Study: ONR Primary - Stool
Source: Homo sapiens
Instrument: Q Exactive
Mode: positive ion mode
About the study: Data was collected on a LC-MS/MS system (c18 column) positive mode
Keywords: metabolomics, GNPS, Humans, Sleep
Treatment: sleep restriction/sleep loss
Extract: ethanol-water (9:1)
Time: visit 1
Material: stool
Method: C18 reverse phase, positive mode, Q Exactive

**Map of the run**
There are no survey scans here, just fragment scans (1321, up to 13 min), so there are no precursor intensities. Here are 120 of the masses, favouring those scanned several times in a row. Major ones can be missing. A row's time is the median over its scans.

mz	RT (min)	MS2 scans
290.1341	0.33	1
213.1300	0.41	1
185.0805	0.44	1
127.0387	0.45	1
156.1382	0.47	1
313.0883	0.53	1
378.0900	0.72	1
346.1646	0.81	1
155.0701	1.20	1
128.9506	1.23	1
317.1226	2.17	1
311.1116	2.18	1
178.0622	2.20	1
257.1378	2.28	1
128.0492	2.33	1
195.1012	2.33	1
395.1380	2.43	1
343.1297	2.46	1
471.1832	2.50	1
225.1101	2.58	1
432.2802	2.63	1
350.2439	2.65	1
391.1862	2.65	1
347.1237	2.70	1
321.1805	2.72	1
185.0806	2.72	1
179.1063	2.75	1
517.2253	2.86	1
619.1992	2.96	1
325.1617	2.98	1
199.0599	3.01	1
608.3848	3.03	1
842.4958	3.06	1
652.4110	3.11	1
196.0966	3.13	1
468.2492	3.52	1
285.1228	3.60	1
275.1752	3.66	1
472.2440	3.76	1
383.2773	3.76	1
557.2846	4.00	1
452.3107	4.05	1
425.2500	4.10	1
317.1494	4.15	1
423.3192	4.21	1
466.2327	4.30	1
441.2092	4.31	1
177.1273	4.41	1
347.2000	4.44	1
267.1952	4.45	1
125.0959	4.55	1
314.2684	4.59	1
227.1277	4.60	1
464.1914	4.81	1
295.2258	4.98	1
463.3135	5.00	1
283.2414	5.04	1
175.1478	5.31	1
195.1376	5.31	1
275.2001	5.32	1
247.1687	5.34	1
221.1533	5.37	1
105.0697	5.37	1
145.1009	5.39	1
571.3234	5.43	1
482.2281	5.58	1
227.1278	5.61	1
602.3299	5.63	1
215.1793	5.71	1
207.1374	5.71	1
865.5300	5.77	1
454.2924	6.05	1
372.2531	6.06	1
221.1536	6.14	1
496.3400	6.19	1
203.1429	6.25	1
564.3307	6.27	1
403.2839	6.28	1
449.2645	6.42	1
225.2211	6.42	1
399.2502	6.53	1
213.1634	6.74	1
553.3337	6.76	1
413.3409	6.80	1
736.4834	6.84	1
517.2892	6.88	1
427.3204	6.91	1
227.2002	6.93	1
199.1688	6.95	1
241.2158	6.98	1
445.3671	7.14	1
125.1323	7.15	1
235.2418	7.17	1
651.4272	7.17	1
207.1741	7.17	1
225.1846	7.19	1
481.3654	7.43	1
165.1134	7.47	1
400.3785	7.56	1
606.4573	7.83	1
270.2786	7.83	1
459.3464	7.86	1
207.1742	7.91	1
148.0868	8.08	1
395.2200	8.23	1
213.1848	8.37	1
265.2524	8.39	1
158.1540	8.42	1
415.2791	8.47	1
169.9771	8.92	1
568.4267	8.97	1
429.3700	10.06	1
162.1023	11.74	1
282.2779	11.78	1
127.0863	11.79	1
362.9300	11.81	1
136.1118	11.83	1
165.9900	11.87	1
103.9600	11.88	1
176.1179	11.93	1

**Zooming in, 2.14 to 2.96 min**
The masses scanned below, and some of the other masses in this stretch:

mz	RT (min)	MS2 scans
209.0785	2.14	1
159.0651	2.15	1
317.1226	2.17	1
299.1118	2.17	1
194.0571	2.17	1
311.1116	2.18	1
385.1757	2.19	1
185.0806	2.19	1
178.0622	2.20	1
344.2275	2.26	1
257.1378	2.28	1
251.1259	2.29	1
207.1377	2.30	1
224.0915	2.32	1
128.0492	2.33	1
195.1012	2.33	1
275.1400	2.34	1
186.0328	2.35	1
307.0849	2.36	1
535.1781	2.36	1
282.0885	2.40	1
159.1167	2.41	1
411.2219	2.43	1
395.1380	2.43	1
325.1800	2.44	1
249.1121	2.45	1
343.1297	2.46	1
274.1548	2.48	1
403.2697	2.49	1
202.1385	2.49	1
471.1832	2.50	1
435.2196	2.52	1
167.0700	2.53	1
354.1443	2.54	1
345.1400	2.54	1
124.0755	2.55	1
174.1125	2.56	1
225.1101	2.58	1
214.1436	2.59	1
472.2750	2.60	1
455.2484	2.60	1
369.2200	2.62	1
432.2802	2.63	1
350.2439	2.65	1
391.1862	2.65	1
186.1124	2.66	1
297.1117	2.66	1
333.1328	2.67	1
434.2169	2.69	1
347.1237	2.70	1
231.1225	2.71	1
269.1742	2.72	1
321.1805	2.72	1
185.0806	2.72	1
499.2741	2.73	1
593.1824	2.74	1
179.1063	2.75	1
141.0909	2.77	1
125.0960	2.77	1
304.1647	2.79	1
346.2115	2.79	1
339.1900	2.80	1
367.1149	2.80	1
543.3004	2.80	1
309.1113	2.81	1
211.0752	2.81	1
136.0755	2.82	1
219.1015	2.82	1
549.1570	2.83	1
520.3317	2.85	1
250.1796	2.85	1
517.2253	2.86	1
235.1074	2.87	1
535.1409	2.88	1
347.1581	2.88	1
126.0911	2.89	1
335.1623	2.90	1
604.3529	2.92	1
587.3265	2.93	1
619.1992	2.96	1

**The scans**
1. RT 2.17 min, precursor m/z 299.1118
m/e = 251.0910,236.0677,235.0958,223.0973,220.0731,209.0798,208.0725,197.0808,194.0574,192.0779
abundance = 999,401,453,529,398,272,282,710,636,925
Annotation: The ion is C14H19O7+. (p = 0.99).
Peaks: 192.0779 C11H12O3+•; 194.0574 C10H10O4+•; 197.0808 C10H13O4+; 208.0725 C11H12O4+•; 209.0798 C11H13O4+; 220.0731 C12H12O4+•; 223.0973 C12H15O4+; 235.0958 C13H15O4+; 236.0677 C12H12O5+•; 251.0910 C13H15O5+

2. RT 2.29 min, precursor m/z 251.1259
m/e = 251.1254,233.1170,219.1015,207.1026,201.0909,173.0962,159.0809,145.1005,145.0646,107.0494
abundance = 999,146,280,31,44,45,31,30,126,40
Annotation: By mass alone: 145.1005 C11H13+.

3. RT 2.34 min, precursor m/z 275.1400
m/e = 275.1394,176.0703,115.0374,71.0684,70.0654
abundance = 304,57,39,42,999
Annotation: C15H19N2O3+; most likely C15H18N2O3 as [M+H]+. No structure assigned. (p = 0.87).
Peaks: 70.0654 C4H8N+; 176.0703 C10H10NO2+; 275.1394 C15H19N2O3+ precursor
Candidates for C15H18N2O3 [M+H]+, with the chance of each: O=C(O)C1Cc2ccccc2CN1C(=O)C1CCCN1 0.18; O=C(O)C1Cc2ccccc2C(C(=O)C2CCCN2)N1 (in silico) 0.07; something else 0.75

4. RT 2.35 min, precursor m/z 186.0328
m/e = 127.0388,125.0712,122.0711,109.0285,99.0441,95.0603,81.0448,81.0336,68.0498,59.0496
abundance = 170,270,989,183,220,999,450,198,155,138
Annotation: The ion is C6H8N3O2S+. This scan alone may not settle the call. (p = 0.97).
Peaks: 59.0496 C3H7O+; 68.0498 C4H6N+; 81.0336 C5H5O+; 81.0448 C4H5N2+; 95.0603 C5H7N2+; 99.0441 C5H7O2+; 122.0711 C6H8N3+

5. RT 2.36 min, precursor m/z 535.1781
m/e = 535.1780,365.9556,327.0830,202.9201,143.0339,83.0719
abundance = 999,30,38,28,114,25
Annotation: Ion formula probably C24H32NaO12+. (p = 0.81).
Peaks: 143.0339 C6H7O4+; 327.0830 C16H16NaO6+; 535.1780 C24H32NaO12+ precursor

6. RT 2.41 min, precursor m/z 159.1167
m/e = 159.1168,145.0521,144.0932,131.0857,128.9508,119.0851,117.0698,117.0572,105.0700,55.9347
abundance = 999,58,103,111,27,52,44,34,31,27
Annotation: Losses from the precursor: C2H4 to 131.0857, C3H6 to 117.0698. By mass alone: 131.0857 C10H11+, 119.0851 C9H11+, 117.0698 C9H9+, 105.0700 C8H9+.

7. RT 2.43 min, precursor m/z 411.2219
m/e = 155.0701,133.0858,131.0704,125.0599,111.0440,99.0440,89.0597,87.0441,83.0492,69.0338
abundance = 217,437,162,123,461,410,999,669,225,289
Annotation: C18H35O10+; most likely C18H34O10 as [M+H]+. No structure assigned. (p = 0.88).
Peaks: 69.0338 C4H5O+; 83.0492 C5H7O+; 87.0441 C4H7O2+; 89.0597 C4H9O2+; 99.0440 C5H7O2+; 111.0440 C6H7O2+; 125.0599 C7H9O2+; 131.0704 C6H11O3+; 133.0858 C6H13O3+; 155.0701 C8H11O3+
Candidates for C18H34O10 [M+H]+, with the chance of each: OCCOCCOCCOC1COC2C(OCCOCCOCCO)COC12 (in silico) 0.10; something else 0.90

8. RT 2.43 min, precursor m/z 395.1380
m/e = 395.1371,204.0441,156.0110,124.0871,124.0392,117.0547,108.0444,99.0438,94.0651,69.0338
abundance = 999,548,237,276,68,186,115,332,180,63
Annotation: Formula candidates: C17H23N4O5S+, score 0.61. Top candidate: [M+H]+ of C17H22N4O5S. Under C17H23N4O5S+: fragment formulas: 156.0110 C6H6NO2S+, 124.0871 C6H10N3+, 124.0392 C6H6NO2+, 117.0547 C5H9O3+, 108.0444 C6H6NO+, 99.0438 C5H7O2+, 94.0651 C6H8N+, 69.0338 C4H5O+.

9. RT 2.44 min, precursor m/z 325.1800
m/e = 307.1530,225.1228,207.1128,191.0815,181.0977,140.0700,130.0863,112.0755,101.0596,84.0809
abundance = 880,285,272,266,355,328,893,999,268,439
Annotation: By mass alone: 130.0863 C6H12NO2+, 112.0755 C6H10NO+, 101.0596 C5H9O2+, 84.0809 C5H10N+. Commonly read as 84.0809 (lysine or pipecolate immonium), though other structures fit.

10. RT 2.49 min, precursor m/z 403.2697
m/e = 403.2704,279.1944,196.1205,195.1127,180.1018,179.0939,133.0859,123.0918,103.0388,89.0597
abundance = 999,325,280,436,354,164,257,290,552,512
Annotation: By mass alone: 133.0859 C6H13O3+, 123.0918 C7H11N2+, 103.0388 C4H7O3+, 89.0597 C4H9O2+. Commonly read as 133.0859 (polyethylene glycol unit), 89.0597 (polyethylene glycol unit), though other structures fit.

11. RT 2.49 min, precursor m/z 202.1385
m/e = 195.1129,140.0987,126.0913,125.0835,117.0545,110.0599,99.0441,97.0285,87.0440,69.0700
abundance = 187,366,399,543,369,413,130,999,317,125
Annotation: By mass alone: 69.0700 C5H9+.

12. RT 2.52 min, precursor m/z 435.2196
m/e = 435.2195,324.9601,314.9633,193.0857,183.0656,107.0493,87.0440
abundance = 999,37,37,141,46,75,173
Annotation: [M+Na]+ of C18H36O10; best candidate, uncertain: CCOC(=O)COCCOCCOCCOCCOCCOCCOCCO. Another ion of the same compound would help confirm this. (p = 0.53).
Peaks: 87.0440 C4H7O2+; 107.0493 C7H7O+; 183.0656 C9H11O4+; 193.0857 C11H13O3+; 435.2195 C18H36NaO10+ precursor

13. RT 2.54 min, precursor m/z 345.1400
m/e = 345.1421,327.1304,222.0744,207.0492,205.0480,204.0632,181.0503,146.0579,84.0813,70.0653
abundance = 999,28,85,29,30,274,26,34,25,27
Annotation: Ion formula probably C16H22N2NaO5+. Another ion of the same compound would help confirm this. (p = 0.61).
Peaks: 70.0653 C4H8N+; 84.0813 C5H10N+; 146.0579 C7H9NNaO+; 181.0503 C9H9O4+; 204.0632 C9H11NNaO3+; 205.0480 C9H10NaO4+; 207.0492 C8H10NNaO4+•; 222.0744 C9H13NNaO4+; 327.1304 C16H20N2NaO4+; 345.1421 C16H22N2NaO5+ precursor

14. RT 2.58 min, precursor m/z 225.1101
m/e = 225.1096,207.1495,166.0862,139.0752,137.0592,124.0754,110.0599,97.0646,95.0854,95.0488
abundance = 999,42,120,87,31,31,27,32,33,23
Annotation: By mass alone: 97.0646 C6H9O+, 95.0854 C7H11+, 95.0488 C6H7O+.

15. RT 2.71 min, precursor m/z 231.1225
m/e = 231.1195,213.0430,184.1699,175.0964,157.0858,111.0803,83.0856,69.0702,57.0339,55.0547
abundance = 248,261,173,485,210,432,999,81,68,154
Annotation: C11H19O5+; most likely C11H18O5 as [M+H]+. No structure assigned. (p = 0.84).
Peaks: 55.0547 C4H7+; 57.0339 C3H5O+; 69.0702 C5H9+; 83.0856 C6H11+; 111.0803 C7H11O+; 157.0858 C8H13O3+; 175.0964 C8H15O4+
Candidates for C11H18O5 [M+H]+, with the chance of each: 8-(oxiran-2-ylmethoxy)-8-oxooctanoic acid, O=C(O)CCCCCCC(=O)OCC1CO1 0.29; something else 0.71

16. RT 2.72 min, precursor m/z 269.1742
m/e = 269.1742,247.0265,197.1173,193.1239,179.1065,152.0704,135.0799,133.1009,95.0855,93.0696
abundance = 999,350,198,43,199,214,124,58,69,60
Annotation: C15H25O4+; most likely C15H24O4 as [M+H]+. No structure assigned. (p = 0.78).
Peaks: 93.0696 C7H9+; 95.0855 C7H11+; 133.1009 C10H13+; 135.0799 C9H11O+; 179.1065 C11H15O2+; 197.1173 C11H17O3+; 269.1742 C15H25O4+ precursor

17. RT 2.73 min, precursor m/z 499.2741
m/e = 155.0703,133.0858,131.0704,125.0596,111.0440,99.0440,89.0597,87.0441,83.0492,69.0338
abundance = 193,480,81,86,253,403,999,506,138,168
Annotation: C22H43O12+; most likely C22H42O12 as [M+H]+. No structure assigned. (p = 0.94).
Peaks: 69.0338 C4H5O+; 83.0492 C5H7O+; 87.0441 C4H7O2+; 89.0597 C4H9O2+; 99.0440 C5H7O2+; 111.0440 C6H7O2+; 125.0596 C7H9O2+; 131.0704 C6H11O3+; 133.0858 C6H13O3+; 155.0703 C8H11O3+
Candidates for C22H42O12 [M+H]+, with the chance of each: OCCOCCOCCOCCOC1COC2C(OCCOCCOCCOCCO)COC12 0.43; O=C(CCCCC(=O)OCCOCCOCCOCCO)OCCOCCOCCOCCO 0.11; something else 0.46

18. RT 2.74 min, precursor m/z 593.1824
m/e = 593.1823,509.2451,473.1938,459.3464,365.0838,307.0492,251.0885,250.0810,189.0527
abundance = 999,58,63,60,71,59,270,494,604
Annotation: C26H34NaO14+; most likely C26H34O14 as [M+Na]+. No structure assigned. (p = 0.97). Likely class: Tannins.
Peaks: 189.0527 C9H10NaO3+; 250.0810 C11H15NaO5+•; 251.0885 C11H16NaO5+; 365.0838 C15H18NaO9+; 593.1823 C26H34NaO14+ precursor
Candidates for C26H34O14 [M+Na]+, with the chance of each: COc1cc(C(=O)OCC2OC(Oc3c(OC)cc(CC(O)CO)cc3OC)C(O)C(O)C2O)cc(OC)c1O (in silico) 0.19; something else 0.81

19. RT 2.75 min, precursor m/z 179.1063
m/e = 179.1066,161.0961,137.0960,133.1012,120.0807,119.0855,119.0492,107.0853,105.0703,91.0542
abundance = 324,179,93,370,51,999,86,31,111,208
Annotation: The ion is C11H15O2+. (p = 1.00).
Peaks: 91.0542 C7H7+; 105.0703 C8H9+; 119.0492 C8H7O+; 119.0855 C9H11+; 133.1012 C10H13+; 137.0960 C9H13O+; 161.0961 C11H13O+; 179.1066 C11H15O2+ precursor

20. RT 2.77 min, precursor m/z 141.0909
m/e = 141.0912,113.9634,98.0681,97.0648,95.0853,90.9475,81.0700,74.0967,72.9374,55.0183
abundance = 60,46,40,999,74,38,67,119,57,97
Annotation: The ion is C8H13O2+. (p = 1.00).
Peaks: 55.0183 C3H3O+; 81.0700 C6H9+; 95.0853 C7H11+; 97.0648 C6H9O+; 141.0912 C8H13O2+ precursor
Candidates for C8H12O2 [M+H]+, with the chance of each: ethenyl hex-2-enoate, C=COC(=O)C=CCCC 0.23; 6-ethenoxyhex-1-en-3-one, C=COCCCC(=O)C=C 0.07; CCCC=CC(=O)CC=O (in silico) 0.05; 5-oxooct-6-enal, CC=CC(=O)CCCC=O 0.04; ethenyl 4-methylpent-2-enoate, C=COC(=O)C=CC(C)C 0.04; something else 0.57

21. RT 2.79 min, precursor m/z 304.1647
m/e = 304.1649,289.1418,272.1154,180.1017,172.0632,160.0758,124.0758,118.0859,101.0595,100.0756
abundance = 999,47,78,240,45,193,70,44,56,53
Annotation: Formula candidates: C16H22N3O3+, score 0.52. Top candidate: [M+H]+ of C16H21N3O3. Under C16H22N3O3+: peaks explained: 180.1017 C10H14NO2+, 160.0758 C10H10NO+, 124.0758 C7H10NO+, 118.0859 C5H12NO2+, 101.0595 C5H9O2+, 100.0756 C5H10NO+.

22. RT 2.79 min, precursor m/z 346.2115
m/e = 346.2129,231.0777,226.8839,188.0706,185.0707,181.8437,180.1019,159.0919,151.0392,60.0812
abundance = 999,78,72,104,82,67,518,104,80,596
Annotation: Formula candidates: C19H28N3O3+, score 0.70. Top candidate: [M+H]+ of C19H27N3O3. Under C19H28N3O3+: fragments: 188.0706 C11H10NO2+, 185.0707 C11H9N2O+, 180.1019 C10H14NO2+, 159.0919 C10H11N2+, 151.0392 C8H7O3+, 60.0812 C3H10N+.

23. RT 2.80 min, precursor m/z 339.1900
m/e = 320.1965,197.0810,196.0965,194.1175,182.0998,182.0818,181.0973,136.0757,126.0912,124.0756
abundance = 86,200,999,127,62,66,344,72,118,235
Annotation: Formula candidates: C17H27N2O5+, score 0.40. By mass alone: 136.0757 C8H10NO+, 126.0912 C7H12NO+, 124.0756 C7H10NO+.

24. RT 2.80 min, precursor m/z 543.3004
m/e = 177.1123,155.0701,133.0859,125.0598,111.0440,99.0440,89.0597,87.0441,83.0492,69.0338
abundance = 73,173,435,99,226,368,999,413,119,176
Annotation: The ion is C24H47O13+. (p = 0.97).
Peaks: 69.0338 C4H5O+; 83.0492 C5H7O+; 87.0441 C4H7O2+; 89.0597 C4H9O2+; 99.0440 C5H7O2+; 111.0440 C6H7O2+; 125.0598 C7H9O2+; 133.0859 C6H13O3+; 155.0701 C8H11O3+; 177.1123 C8H17O4+

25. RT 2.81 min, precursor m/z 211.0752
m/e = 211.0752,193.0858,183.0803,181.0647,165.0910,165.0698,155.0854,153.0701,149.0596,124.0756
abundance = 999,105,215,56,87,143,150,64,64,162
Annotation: The ion is C14H11O2+. (p = 1.00).
Peaks: 153.0701 C12H9+; 155.0854 C12H11+; 165.0698 C13H9+; 181.0647 C13H9O+; 183.0803 C13H11O+; 211.0752 C14H11O2+ precursor

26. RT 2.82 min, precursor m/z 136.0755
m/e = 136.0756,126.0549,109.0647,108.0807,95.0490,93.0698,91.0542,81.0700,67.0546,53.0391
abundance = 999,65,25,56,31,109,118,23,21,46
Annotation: The ion is C8H10NO+. (p = 1.00).
Peaks: 53.0391 C4H5+; 67.0546 C5H7+; 81.0700 C6H9+; 91.0542 C7H7+; 93.0698 C7H9+; 95.0490 C6H7O+; 108.0807 C7H10N+; 109.0647 C7H9O+; 136.0756 C8H10NO+ precursor

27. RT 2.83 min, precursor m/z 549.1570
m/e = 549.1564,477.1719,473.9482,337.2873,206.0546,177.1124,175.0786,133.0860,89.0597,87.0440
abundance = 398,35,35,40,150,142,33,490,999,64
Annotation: C24H30NaO13+; most likely C24H30O13 as [M+Na]+. No structure assigned. (p = 0.92). Likely class: Tannins.
Peaks: 87.0440 C4H7O2+; 89.0597 C4H9O2+; 133.0860 C6H13O3+; 177.1124 C8H17O4+; 206.0546 C9H11NaO4+•; 549.1564 C24H30NaO13+ precursor
Candidates for C24H30O13 [M+Na]+, with the chance of each: COc1cc(C(=O)OCC2OC(Oc3c(OC)cc(CO)cc3OC)C(O)C(O)C2O)cc(OC)c1O (in silico) 0.17; COc1cc(C(=O)OCC2OC(Oc3cc(OC)c(OC)c(OC)c3)C(O)C(O)C2O)cc(OC)c1O 0.05; something else 0.78

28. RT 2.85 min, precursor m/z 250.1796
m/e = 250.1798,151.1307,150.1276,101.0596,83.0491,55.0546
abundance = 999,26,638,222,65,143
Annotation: The ion is C15H24NO2+. (p = 1.00).
Peaks: 55.0546 C4H7+; 83.0491 C5H7O+; 101.0596 C5H9O2+; 150.1276 C10H16N+; 250.1798 C15H24NO2+ precursor

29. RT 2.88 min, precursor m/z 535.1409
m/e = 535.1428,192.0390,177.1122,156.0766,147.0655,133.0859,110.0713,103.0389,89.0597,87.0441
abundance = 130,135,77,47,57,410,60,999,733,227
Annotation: C23H28NaO13+; most likely C23H28O13 as [M+Na]+. No structure assigned. (p = 0.96). Likely class: Tannins.
Peaks: 87.0441 C4H7O2+; 89.0597 C4H9O2+; 103.0389 C4H7O3+; 133.0859 C6H13O3+; 147.0655 C6H11O4+; 177.1122 C8H17O4+; 192.0390 C8H9NaO4+•; 535.1428 C23H28NaO13+ precursor
Candidates for C23H28O13 [M+Na]+, with the chance of each: COc1cc(OC2OC(COC(=O)c3cc(OC)c(O)c(OC)c3)C(O)C(O)C2O)cc(OC)c1O (in silico) 0.15; COc1cc(C(=O)OCC2OC(Oc3c(OC)cc(O)cc3OC)C(O)C(O)C2O)cc(OC)c1O 0.03; COc1cc(C(=O)OCC2OC(Oc3cc(O)c(OC)c(OC)c3)C(O)C(O)C2O)cc(OC)c1O 0.03; something else 0.79

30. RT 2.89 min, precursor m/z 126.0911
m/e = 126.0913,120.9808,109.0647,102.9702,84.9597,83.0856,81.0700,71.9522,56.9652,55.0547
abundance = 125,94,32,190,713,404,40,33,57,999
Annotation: The ion is C7H12NO+. (p = 1.00). Likely class: Organonitrogen compounds.
Peaks: 55.0547 C4H7+; 81.0700 C6H9+; 83.0856 C6H11+; 126.0913 C7H12NO+ precursor

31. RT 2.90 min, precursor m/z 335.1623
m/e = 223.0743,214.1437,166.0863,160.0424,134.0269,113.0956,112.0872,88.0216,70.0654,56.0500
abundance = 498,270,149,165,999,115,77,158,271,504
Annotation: Ion formula probably C14H27N2O5S+. (p = 0.73).
Peaks: 56.0500 C3H6N+; 70.0654 C4H8N+; 88.0216 C3H6NS+; 113.0956 C7H13O+; 134.0269 C4H8NO2S+; 160.0424 C6H10NO2S+; 166.0863 C9H12NO2+; 214.1437 C11H20NO3+; 223.0743 C7H15N2O4S+

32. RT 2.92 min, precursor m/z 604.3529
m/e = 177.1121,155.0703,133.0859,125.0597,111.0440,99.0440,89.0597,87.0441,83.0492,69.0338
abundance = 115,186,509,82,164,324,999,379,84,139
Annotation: C26H54NO14+; most likely C26H50O14 as [M+NH4]+. No structure assigned. (p = 0.97).
Peaks: 69.0338 C4H5O+; 83.0492 C5H7O+; 87.0441 C4H7O2+; 89.0597 C4H9O2+; 99.0440 C5H7O2+; 111.0440 C6H7O2+; 125.0597 C7H9O2+; 133.0859 C6H13O3+; 155.0703 C8H11O3+; 177.1121 C8H17O4+

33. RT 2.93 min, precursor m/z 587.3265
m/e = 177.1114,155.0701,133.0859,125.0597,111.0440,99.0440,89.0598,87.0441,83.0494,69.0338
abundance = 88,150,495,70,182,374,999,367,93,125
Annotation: Elutes with scan 32, and together they fit one molecule, C26H50O14, as [M+NH4]+ there and [M+H]+ here. The ion is then C26H51O14+.
Peaks: 69.0338 C4H5O+; 83.0494 C5H7O+; 87.0441 C4H7O2+; 89.0598 C4H9O2+; 99.0440 C5H7O2+; 111.0440 C6H7O2+; 125.0597 C7H9O2+; 133.0859 C6H13O3+; 155.0701 C8H11O3+; 177.1114 C8H17O4+

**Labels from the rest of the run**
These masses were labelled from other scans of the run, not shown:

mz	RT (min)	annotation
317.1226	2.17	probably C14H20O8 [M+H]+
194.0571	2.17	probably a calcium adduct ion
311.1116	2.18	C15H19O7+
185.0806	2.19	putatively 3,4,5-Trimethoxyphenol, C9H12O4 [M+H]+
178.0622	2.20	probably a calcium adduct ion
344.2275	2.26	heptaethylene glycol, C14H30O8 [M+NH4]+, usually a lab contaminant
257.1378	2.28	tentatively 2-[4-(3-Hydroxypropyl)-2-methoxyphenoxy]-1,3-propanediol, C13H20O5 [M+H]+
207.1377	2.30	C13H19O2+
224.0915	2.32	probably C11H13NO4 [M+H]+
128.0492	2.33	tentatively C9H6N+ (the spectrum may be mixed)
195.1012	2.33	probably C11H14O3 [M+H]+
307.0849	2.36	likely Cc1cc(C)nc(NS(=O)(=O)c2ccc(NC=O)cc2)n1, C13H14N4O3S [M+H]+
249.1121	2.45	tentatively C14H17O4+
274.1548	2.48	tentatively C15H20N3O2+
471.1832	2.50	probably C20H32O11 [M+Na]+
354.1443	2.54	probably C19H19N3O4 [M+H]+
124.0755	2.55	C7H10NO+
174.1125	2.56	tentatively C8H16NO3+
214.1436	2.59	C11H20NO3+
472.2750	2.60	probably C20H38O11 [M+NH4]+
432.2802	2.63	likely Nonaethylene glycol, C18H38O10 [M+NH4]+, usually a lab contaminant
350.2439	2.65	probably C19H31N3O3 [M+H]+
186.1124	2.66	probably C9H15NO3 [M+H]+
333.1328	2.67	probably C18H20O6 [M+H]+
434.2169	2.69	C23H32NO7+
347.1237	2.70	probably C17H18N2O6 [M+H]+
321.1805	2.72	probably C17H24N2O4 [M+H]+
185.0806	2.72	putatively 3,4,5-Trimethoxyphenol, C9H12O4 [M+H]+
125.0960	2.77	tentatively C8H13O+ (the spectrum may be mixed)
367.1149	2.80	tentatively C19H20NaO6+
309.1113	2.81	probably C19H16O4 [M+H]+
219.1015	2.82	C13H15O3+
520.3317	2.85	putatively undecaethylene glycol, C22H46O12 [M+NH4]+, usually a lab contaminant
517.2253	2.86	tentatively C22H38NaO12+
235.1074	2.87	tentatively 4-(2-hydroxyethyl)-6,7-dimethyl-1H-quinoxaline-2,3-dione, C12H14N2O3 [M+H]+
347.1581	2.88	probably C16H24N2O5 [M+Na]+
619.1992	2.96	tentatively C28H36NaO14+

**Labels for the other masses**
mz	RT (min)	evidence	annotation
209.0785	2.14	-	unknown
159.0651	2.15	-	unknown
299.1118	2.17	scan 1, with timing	probably [M+H-H2O]+ of the molecule that gives 317.1226 (C14H20O8)
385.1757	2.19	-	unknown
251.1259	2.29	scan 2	unknown
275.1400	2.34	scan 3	probably C15H18N2O3 [M+H]+
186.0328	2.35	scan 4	probably C6H8N3O2S+
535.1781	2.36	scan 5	tentatively C24H32NaO12+
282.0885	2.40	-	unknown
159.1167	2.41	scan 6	unknown
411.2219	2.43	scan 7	probably C18H34O10 [M+H]+, in a PEG-type series, so probably a contaminant
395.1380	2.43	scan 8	unknown
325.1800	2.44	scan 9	unknown
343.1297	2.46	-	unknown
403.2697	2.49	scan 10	unknown
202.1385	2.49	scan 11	unknown
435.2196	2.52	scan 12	tentatively CCOC(=O)COCCOCCOCCOCCOCCOCCOCCO, C18H36O10 [M+Na]+, usually a lab contaminant
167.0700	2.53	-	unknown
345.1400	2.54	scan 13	tentatively C16H22N2NaO5+
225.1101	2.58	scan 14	unknown
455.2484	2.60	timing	probably [M+H]+ of the molecule that gives 472.2750 (C20H38O11)
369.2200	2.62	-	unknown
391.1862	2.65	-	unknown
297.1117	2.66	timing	probably [M+H-2H2O]+ of the molecule that gives 333.1328 (C18H20O6)
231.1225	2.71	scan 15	probably C11H18O5 [M+H]+
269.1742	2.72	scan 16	probably C15H24O4 [M+H]+
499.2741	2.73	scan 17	probably C22H42O12 [M+H]+, in a PEG-type series, so probably a contaminant
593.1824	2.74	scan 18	probably C26H34O14 [M+Na]+
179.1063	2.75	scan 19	C11H15O2+
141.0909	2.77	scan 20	C8H13O2+
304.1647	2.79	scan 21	unknown
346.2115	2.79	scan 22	unknown
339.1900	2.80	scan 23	unknown
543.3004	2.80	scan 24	C24H47O13+, in a PEG-type series, so probably a contaminant
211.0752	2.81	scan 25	C14H11O2+
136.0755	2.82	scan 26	C8H10NO+
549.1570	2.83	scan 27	probably C24H30O13 [M+Na]+
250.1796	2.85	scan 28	C15H24NO2+
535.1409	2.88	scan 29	probably C23H28O13 [M+Na]+
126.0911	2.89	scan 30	C7H12NO+
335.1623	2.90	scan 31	tentatively C14H27N2O5S+
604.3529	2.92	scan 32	probably C26H50O14 [M+NH4]+
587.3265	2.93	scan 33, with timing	probably [M+H]+ of the molecule that gives 604.3529 (C26H50O14)

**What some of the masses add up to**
- At 2.17 min, 2 masses probably come from one molecule, C14H20O8: 317.1226 [M+H]+ and 299.1118 [M+H-H2O]+.
- At 2.60 min, 2 masses probably come from one molecule, C20H38O11: 472.2750 [M+NH4]+ and 455.2484 [M+H]+.
- At 2.67 min, 2 masses probably come from one molecule, C18H20O6: 333.1328 [M+H]+ and 297.1117 [M+H-2H2O]+.
- At 2.92 min, 2 masses probably come from one molecule, C26H50O14: 604.3529 [M+NH4]+ and 587.3265 [M+H]+.